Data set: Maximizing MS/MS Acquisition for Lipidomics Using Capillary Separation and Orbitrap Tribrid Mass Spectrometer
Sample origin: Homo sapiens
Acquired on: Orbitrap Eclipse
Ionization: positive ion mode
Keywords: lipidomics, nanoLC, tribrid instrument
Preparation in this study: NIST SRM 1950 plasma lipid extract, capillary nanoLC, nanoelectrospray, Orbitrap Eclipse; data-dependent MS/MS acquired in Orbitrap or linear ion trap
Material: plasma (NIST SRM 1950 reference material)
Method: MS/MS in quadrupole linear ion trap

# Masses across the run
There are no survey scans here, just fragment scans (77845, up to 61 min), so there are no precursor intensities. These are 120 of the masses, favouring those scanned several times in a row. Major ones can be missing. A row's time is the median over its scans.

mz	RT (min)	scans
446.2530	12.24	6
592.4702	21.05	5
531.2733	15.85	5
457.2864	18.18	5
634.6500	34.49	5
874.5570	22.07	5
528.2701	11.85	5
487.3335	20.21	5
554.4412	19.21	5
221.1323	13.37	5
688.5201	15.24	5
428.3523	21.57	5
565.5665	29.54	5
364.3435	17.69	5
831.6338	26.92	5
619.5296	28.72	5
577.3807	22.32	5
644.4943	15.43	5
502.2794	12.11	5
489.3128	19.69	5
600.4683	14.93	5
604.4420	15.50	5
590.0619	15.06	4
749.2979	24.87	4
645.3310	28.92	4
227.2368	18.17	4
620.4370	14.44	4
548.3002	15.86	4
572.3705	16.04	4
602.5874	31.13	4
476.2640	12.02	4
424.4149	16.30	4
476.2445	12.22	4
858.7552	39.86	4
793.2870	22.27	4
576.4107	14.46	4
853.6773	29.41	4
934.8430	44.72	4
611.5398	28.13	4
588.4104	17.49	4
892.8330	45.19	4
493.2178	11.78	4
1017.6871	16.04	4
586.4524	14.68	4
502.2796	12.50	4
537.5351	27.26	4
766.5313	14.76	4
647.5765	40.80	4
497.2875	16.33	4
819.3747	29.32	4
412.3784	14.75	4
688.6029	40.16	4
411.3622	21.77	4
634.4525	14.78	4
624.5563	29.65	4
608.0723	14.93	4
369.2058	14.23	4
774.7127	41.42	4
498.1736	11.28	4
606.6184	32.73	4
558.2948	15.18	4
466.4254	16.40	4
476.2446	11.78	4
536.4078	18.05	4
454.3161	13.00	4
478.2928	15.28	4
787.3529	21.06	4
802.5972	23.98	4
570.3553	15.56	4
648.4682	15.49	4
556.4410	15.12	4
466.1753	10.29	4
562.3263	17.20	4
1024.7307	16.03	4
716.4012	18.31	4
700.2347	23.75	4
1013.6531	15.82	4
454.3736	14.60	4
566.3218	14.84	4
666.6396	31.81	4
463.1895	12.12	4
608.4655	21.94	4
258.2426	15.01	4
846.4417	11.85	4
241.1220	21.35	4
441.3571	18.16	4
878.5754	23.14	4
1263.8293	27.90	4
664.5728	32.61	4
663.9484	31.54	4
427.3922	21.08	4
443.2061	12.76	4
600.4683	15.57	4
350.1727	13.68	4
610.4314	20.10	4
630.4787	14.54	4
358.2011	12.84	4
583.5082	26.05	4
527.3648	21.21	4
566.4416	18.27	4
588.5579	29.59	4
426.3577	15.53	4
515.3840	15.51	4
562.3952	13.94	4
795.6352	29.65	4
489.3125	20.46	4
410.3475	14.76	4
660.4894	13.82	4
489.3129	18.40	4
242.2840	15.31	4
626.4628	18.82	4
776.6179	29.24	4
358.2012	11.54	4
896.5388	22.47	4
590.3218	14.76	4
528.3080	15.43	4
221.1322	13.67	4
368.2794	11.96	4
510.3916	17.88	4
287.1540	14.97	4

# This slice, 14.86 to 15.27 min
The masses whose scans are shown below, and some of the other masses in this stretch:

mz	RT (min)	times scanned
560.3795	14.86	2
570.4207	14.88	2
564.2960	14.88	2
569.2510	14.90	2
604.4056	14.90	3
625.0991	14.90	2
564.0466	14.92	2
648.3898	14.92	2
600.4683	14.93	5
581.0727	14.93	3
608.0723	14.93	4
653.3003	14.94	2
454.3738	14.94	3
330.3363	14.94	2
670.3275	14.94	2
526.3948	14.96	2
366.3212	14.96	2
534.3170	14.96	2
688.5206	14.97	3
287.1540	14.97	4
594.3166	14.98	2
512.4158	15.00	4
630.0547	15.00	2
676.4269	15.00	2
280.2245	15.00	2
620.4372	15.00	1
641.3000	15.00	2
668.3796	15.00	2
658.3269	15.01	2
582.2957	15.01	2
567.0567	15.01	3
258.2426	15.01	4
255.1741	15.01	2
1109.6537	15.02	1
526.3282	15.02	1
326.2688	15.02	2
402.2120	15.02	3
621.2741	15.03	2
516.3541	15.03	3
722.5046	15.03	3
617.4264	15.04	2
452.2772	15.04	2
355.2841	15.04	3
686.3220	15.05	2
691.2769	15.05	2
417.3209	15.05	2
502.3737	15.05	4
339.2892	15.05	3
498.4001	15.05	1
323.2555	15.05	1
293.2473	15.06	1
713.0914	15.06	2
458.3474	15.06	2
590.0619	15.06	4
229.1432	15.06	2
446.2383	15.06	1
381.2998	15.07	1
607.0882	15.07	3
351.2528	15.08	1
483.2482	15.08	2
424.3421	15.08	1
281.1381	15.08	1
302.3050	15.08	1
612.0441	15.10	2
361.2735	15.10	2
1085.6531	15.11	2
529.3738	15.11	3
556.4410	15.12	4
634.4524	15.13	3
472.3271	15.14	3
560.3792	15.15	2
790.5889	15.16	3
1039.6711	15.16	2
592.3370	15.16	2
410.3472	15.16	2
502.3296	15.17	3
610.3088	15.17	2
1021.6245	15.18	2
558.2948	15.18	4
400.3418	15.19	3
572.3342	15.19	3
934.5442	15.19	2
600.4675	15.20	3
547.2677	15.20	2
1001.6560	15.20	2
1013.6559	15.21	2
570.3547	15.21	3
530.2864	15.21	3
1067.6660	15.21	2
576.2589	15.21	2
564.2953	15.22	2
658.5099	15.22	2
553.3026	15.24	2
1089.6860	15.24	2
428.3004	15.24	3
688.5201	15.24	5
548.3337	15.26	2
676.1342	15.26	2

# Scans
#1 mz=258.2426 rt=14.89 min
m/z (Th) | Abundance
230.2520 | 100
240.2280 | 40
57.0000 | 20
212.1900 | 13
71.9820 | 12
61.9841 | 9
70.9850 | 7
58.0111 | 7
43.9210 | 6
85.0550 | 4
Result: Best ion formula, uncertain: C15H32NO2+. Much of the strong signal is not assigned to this ion.

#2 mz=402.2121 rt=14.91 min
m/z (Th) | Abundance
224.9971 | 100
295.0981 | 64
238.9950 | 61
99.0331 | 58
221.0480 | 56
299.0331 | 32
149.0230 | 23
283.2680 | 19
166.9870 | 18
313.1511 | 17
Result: Reads as siloxane background ion. This scan alone may not settle the call. Estimated probability 0.93.

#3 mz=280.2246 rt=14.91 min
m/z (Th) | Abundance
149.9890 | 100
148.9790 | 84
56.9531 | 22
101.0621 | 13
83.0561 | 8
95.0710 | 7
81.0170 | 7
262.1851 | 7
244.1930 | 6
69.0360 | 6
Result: Best ion formula, uncertain: C15H31NNaO2+. Another ion of the same compound would help confirm this. Much of the strong signal is not assigned to this ion.

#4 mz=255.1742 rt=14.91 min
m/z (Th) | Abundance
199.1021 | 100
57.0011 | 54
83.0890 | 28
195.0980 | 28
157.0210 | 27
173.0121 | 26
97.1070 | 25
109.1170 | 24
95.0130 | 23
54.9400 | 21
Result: Precursor loses C6H10O4 to 109.1170. No confident formula. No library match.

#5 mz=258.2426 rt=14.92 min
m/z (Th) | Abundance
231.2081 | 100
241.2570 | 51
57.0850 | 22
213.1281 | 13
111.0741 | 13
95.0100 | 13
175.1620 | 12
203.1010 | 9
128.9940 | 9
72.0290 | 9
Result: Best ion formula, uncertain: C15H32NO2+. Much of the strong signal is not assigned to this ion.

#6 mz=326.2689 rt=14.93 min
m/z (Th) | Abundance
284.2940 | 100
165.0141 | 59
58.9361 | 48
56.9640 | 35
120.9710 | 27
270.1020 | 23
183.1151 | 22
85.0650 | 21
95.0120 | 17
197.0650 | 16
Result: No confident formula. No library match.

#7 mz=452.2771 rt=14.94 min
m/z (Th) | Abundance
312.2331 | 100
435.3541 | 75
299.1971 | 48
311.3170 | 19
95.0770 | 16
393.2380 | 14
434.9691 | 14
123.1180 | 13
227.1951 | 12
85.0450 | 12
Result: Composition C21H43NO7P+; not identified further. This scan alone may not settle the call. Much of the strong signal is not assigned to this ion.

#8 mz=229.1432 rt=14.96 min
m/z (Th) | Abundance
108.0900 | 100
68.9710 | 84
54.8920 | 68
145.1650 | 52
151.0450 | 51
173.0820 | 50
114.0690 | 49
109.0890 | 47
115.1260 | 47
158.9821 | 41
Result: No confident formula. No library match.

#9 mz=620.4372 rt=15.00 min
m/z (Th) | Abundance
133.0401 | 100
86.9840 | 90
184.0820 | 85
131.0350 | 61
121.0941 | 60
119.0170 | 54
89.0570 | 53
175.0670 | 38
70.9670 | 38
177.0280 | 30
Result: No confident formula. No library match.

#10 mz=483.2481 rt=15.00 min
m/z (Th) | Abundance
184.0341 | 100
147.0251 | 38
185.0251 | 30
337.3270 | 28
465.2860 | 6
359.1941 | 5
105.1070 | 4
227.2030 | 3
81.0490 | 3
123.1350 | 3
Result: Best ion formula, uncertain: C23H41NaO7P+. Another ion of the same compound would help confirm this.

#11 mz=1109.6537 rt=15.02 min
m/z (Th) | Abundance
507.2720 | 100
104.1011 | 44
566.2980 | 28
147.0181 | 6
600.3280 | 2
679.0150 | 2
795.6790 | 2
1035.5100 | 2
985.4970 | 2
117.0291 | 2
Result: Tentatively the lipid LPC 20:4 (C28H50NO7P, [2M+Na]+). Another ion of the same compound would help confirm this. Estimated probability 0.68.

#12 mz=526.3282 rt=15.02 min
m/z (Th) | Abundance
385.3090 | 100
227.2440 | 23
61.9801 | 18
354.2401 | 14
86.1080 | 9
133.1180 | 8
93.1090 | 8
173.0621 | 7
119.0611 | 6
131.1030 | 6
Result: Precursor loses C2H8NO4P to 385.3090. No confident formula. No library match.

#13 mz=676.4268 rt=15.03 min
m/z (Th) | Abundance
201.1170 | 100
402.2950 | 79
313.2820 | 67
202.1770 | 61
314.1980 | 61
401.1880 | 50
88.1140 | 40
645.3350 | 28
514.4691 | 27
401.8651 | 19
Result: No confident formula. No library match.

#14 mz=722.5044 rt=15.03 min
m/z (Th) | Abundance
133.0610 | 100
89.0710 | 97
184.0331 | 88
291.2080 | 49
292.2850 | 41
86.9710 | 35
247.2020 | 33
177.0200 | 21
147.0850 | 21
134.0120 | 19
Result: Composition C37H72NO12+; not identified further. This scan alone may not settle the call. Much of the strong signal is not assigned to this ion.

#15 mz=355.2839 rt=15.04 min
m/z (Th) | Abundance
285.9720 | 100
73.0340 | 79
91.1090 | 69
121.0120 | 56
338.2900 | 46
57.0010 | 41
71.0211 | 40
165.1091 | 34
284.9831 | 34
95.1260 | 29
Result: Best ion formula, uncertain: C21H39O4+. This scan alone may not settle the call. Much of the strong signal is not assigned to this ion.

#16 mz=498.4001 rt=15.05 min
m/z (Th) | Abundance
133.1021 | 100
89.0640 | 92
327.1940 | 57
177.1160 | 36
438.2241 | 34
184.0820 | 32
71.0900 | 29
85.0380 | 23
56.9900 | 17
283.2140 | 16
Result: Composition C25H56NO8+; not identified further. This scan alone may not settle the call.

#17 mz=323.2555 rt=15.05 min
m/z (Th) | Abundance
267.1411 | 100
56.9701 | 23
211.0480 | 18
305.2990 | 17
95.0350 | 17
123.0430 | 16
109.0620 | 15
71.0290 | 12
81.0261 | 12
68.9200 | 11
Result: No confident formula. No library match.

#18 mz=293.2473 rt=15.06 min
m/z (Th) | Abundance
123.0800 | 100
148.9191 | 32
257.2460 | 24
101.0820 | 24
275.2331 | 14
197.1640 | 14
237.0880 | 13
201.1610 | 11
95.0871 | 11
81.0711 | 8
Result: Composition C19H33O2+; not identified further.

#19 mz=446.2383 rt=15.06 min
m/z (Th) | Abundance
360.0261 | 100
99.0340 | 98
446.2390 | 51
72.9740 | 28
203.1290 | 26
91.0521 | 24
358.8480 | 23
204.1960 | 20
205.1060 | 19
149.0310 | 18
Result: No confident formula. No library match.

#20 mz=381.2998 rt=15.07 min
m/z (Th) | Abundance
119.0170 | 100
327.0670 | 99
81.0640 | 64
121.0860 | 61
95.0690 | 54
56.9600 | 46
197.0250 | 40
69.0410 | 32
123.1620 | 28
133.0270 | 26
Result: Best ion formula, uncertain: C23H41O4+. Another ion of the same compound would help confirm this. Much of the strong signal is not assigned to this ion.

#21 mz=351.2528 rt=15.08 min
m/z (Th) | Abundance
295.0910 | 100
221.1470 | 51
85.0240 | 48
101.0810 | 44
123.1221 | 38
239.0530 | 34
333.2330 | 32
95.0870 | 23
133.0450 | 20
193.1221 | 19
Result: Best ion formula, uncertain: C21H35O4+. Much of the strong signal is not assigned to this ion.

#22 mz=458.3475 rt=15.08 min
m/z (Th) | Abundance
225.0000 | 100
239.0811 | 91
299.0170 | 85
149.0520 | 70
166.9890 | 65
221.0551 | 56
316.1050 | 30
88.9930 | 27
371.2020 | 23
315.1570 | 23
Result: Composition C25H48NO6+; not identified further. This scan alone may not settle the call. Much of the strong signal is not assigned to this ion.

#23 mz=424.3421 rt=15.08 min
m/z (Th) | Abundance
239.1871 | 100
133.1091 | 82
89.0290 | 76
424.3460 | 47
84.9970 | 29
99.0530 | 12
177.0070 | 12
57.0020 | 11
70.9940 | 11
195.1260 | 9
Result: Composition C25H46NO4+; not identified further. This scan alone may not settle the call. Estimated probability 0.92.

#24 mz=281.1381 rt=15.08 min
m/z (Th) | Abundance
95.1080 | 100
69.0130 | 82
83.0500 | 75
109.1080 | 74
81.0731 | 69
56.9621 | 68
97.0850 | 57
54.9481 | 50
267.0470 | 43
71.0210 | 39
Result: No confident formula. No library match.

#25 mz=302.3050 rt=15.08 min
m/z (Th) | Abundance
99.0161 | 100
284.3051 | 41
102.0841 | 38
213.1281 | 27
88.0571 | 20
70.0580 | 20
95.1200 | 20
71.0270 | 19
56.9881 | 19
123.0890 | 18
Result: Best ion formula, uncertain: C18H40NO2+. Much of the strong signal is not assigned to this ion.

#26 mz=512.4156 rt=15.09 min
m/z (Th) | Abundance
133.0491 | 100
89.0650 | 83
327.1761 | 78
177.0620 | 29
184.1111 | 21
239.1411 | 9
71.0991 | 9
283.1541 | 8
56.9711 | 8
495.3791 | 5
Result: Composition C26H58NO8+; not identified further. This scan alone may not settle the call.

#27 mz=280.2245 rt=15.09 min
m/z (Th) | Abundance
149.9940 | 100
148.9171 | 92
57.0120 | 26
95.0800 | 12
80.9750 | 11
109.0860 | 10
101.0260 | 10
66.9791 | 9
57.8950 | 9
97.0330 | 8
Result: Best ion formula, uncertain: C15H31NNaO2+. Another ion of the same compound would help confirm this. Much of the strong signal is not assigned to this ion.

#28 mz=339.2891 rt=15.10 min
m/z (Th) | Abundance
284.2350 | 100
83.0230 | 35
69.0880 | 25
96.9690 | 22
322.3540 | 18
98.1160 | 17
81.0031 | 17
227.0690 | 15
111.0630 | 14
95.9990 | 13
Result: Best ion formula, uncertain: C21H39O3+. Much of the strong signal is not assigned to this ion.

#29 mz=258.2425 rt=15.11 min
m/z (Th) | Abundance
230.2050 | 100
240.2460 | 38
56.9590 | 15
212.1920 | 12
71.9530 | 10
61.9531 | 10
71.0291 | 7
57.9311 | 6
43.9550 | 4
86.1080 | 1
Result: Best ion formula, uncertain: C15H32NO2+. This scan alone may not settle the call. Much of the strong signal is not assigned to this ion.

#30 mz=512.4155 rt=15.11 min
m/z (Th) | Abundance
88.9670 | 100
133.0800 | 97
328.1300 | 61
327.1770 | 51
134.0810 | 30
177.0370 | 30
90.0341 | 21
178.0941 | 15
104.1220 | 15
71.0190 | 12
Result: Composition C26H58NO8+; not identified further. This scan alone may not settle the call. Much of the strong signal is not assigned to this ion.

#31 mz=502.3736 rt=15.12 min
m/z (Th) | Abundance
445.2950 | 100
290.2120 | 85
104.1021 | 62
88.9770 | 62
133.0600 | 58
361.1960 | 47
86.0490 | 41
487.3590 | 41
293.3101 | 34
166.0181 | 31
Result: Best ion formula, uncertain: C27H52NO7+. Much of the strong signal is not assigned to this ion.

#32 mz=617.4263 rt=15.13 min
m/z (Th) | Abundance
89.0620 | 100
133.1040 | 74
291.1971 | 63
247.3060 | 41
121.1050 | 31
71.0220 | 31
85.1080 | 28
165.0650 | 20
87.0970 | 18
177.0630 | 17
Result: Best ion formula, uncertain: C33H61O10+. This scan alone may not settle the call. Much of the strong signal is not assigned to this ion.

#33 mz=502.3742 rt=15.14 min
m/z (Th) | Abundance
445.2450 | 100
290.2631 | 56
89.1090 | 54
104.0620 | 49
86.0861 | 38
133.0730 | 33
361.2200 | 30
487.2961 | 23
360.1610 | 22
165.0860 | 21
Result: Composition C27H52NO7+; not identified further. This scan alone may not settle the call. Much of the strong signal is not assigned to this ion.

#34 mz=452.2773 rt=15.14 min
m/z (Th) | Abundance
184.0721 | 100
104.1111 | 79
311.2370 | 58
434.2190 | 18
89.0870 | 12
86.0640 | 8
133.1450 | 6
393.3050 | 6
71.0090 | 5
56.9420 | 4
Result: Tentatively the lipid LPC 13:1 (C21H42NO7P, [M+H]+). Estimated probability 0.57.
Peak formulas, by exact mass: 184.0721 C5H15NO4P+

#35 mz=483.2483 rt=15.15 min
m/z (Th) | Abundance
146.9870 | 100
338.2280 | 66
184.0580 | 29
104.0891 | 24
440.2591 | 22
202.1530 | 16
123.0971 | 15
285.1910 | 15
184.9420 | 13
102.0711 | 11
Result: Best ion formula, uncertain: C23H41NaO7P+. Another ion of the same compound would help confirm this. Much of the strong signal is not assigned to this ion.

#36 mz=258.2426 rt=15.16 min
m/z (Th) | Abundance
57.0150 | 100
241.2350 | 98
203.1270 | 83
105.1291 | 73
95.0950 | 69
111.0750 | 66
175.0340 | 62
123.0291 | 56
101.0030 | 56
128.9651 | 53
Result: Best ion formula, uncertain: C15H32NO2+. Much of the strong signal is not assigned to this ion.

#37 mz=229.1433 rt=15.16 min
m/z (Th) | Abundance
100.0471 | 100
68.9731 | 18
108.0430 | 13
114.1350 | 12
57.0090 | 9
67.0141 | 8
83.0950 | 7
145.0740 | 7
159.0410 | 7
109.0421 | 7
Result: Composition C12H21O4+; not identified further. Another ion of the same compound would help confirm this.

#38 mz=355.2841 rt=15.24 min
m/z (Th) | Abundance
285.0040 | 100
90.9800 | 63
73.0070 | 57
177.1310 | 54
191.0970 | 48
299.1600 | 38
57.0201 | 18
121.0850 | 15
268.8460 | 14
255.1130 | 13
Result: Best ion formula, uncertain: C21H39O4+. Much of the strong signal is not assigned to this ion.

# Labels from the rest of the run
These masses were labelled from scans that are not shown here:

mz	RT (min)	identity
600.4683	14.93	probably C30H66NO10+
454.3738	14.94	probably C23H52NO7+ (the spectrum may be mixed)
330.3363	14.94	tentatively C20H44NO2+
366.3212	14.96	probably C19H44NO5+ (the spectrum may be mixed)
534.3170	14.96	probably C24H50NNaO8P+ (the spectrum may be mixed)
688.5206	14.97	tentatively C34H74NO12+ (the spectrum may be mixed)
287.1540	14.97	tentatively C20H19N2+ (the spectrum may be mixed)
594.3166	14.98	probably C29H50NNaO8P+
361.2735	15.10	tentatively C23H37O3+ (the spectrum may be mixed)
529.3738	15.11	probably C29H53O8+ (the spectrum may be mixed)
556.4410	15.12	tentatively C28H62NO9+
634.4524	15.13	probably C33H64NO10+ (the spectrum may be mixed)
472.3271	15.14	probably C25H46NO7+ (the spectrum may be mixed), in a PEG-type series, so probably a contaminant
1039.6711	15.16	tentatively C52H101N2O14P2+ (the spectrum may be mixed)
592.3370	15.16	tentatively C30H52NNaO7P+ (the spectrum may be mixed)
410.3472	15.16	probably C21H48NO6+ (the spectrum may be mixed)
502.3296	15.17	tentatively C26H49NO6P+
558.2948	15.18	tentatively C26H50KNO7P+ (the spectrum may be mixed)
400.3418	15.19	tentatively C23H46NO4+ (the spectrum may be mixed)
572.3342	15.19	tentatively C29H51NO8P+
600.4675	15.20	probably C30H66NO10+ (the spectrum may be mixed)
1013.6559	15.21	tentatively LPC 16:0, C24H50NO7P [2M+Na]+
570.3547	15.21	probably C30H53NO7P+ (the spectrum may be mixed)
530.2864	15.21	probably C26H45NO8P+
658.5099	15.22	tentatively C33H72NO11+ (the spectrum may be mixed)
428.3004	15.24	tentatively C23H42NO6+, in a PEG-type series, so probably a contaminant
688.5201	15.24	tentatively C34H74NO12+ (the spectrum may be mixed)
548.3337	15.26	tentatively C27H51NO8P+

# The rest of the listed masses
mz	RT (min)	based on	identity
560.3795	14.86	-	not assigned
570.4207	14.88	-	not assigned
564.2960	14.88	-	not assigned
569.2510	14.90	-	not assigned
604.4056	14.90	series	likely a PEG-type polymer or detergent, in a series with steps of C2H4O
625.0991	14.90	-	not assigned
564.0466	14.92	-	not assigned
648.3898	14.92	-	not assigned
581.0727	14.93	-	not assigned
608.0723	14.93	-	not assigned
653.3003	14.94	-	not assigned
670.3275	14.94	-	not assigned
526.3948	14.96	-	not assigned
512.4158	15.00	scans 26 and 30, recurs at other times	probably C26H58NO8+ (perhaps background, or a peak's tail)
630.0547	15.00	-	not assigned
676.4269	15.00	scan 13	not assigned
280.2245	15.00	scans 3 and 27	tentatively C15H31NNaO2+ (the spectrum may be mixed)
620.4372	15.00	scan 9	not assigned
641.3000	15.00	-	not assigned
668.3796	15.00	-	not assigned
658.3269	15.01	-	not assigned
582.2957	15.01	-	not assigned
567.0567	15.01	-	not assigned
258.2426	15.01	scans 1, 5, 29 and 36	tentatively C15H32NO2+ (the spectrum may be mixed)
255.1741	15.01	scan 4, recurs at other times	not assigned (perhaps background, or a peak's tail)
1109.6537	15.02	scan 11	tentatively LPC 20:4, C28H50NO7P [2M+Na]+
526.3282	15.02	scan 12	not assigned
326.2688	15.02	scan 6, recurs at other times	not assigned (perhaps background, or a peak's tail)
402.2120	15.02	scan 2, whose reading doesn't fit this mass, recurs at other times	not assigned (perhaps background, or a peak's tail)
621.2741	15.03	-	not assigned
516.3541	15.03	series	likely a PEG-type polymer or detergent, in a series with steps of C2H4O
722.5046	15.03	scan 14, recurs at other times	probably C37H72NO12+ (the spectrum may be mixed) (perhaps background, or a peak's tail)
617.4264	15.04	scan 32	tentatively C33H61O10+ (the spectrum may be mixed)
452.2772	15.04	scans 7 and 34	tentatively LPC 13:1, C21H42NO7P [M+H]+
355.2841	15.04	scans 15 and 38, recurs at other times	tentatively C21H39O4+ (the spectrum may be mixed) (perhaps background, or a peak's tail)
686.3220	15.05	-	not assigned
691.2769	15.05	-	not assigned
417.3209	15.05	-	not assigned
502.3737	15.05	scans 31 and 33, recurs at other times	tentatively C27H52NO7+ (the spectrum may be mixed) (perhaps background, or a peak's tail)
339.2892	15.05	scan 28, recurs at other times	tentatively C21H39O3+ (the spectrum may be mixed) (perhaps background, or a peak's tail)
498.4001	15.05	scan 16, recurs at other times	probably C25H56NO8+ (perhaps background, or a peak's tail)
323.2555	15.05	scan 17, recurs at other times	not assigned (perhaps background, or a peak's tail)
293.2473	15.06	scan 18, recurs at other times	probably C19H33O2+ (perhaps background, or a peak's tail)
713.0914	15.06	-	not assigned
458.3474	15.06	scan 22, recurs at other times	probably C25H48NO6+ (the spectrum may be mixed) (perhaps background, or a peak's tail)
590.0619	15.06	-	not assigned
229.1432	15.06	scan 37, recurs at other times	probably C12H21O4+ (perhaps background, or a peak's tail)
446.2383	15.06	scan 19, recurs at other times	not assigned (perhaps background, or a peak's tail)
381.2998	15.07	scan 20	tentatively C23H41O4+ (the spectrum may be mixed)
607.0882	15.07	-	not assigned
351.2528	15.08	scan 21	tentatively C21H35O4+ (the spectrum may be mixed)
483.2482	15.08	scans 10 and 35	tentatively C23H41NaO7P+
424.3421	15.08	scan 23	probably C25H46NO4+
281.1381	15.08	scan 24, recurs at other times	not assigned (perhaps background, or a peak's tail)
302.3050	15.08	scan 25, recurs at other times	tentatively C18H40NO2+ (the spectrum may be mixed) (perhaps background, or a peak's tail)
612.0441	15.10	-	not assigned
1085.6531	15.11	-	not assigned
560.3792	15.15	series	likely a PEG-type polymer or detergent, in a series with steps of C2H4O
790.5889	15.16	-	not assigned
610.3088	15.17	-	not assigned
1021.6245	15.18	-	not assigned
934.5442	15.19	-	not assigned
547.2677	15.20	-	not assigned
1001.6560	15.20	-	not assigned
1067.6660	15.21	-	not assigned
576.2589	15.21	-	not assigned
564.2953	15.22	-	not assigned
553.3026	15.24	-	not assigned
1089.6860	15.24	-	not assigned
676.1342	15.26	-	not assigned